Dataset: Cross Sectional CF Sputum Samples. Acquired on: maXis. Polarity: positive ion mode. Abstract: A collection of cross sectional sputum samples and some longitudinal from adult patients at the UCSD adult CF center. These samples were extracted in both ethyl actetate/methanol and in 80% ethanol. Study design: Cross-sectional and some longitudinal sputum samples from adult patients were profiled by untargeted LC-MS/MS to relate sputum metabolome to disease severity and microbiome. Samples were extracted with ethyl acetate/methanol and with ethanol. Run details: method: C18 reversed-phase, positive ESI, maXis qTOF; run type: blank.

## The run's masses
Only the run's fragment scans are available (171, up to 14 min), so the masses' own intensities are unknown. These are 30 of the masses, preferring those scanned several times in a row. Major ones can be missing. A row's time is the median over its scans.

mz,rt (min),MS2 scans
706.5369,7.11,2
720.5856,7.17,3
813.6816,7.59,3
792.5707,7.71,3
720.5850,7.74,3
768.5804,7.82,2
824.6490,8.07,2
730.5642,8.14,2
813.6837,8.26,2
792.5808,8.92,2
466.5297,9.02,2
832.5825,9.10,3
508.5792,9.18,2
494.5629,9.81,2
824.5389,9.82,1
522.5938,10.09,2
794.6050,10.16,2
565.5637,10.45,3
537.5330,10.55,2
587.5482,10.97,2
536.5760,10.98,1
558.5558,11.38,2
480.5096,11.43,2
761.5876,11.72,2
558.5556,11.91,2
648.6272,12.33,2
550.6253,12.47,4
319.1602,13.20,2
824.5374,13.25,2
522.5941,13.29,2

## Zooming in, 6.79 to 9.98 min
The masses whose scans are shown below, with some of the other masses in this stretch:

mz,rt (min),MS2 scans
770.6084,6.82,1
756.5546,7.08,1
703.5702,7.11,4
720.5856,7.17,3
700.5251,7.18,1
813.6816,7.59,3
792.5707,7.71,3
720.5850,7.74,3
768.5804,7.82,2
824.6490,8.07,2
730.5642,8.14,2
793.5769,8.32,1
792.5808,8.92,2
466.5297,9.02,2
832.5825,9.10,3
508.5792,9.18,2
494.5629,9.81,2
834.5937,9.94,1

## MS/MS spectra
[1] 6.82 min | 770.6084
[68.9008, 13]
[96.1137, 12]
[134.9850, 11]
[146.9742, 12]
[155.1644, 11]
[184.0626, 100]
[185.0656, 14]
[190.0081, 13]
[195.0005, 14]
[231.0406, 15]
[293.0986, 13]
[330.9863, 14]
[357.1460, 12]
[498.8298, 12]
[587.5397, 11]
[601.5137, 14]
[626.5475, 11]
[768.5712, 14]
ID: Best ion formula, uncertain: C44H85NO7P+. This scan alone may not settle the call. Much of the strong signal is not assigned to this ion.

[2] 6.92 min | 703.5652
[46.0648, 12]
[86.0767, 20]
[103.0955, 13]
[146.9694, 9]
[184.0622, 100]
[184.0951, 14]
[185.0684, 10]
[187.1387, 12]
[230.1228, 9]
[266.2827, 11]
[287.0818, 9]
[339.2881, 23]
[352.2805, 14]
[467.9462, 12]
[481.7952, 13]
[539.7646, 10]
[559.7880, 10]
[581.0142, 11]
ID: Best ion formula, uncertain: C39H78N2O6P+. What was isolated is the M+2 isotope of that ion.

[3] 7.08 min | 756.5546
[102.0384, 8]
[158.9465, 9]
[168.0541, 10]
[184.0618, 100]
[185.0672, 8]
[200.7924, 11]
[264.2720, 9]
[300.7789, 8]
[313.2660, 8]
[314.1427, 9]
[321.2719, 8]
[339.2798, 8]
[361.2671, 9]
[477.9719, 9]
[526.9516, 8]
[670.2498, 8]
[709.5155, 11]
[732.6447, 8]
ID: Best ion formula, uncertain: C42H79NO8P+. This scan alone may not settle the call.

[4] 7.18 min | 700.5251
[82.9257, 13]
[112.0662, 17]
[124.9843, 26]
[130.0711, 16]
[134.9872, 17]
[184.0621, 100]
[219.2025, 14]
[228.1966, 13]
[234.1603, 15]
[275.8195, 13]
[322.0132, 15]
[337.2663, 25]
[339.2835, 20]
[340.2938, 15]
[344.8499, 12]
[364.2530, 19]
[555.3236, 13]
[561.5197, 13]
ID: Best ion formula, uncertain: C39H75NO7P+.

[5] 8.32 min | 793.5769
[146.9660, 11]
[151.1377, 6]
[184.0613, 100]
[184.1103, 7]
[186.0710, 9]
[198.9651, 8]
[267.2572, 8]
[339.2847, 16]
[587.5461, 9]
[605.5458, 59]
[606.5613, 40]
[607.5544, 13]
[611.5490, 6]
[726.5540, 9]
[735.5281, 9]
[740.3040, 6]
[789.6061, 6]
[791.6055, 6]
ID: Best ion formula, uncertain: C42H83NO10P+. What was isolated is the M+1 isotope of that ion.

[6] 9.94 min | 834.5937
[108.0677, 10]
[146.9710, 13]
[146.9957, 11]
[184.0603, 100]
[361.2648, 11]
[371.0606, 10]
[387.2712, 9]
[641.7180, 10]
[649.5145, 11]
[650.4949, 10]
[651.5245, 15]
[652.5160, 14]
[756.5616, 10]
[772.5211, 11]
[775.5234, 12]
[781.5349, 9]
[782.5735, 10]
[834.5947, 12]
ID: Precursor loses C3H9N to 775.5234.

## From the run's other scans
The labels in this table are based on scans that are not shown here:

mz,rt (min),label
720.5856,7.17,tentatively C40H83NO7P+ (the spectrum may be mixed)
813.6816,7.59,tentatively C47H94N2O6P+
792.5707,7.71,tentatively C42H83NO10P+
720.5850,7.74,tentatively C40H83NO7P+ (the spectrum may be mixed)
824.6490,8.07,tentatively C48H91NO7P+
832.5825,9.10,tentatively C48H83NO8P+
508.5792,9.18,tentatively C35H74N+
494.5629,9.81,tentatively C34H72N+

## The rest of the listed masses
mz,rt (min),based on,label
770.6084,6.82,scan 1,tentatively C44H85NO7P+ (the spectrum may be mixed)
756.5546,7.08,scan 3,tentatively C42H79NO8P+
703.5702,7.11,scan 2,perhaps an isotope peak of C39H78N2O6P+
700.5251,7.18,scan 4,tentatively C39H75NO7P+
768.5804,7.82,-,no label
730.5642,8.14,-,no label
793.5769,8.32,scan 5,perhaps an isotope peak of C42H83NO10P+
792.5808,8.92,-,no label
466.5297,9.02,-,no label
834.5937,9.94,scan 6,no label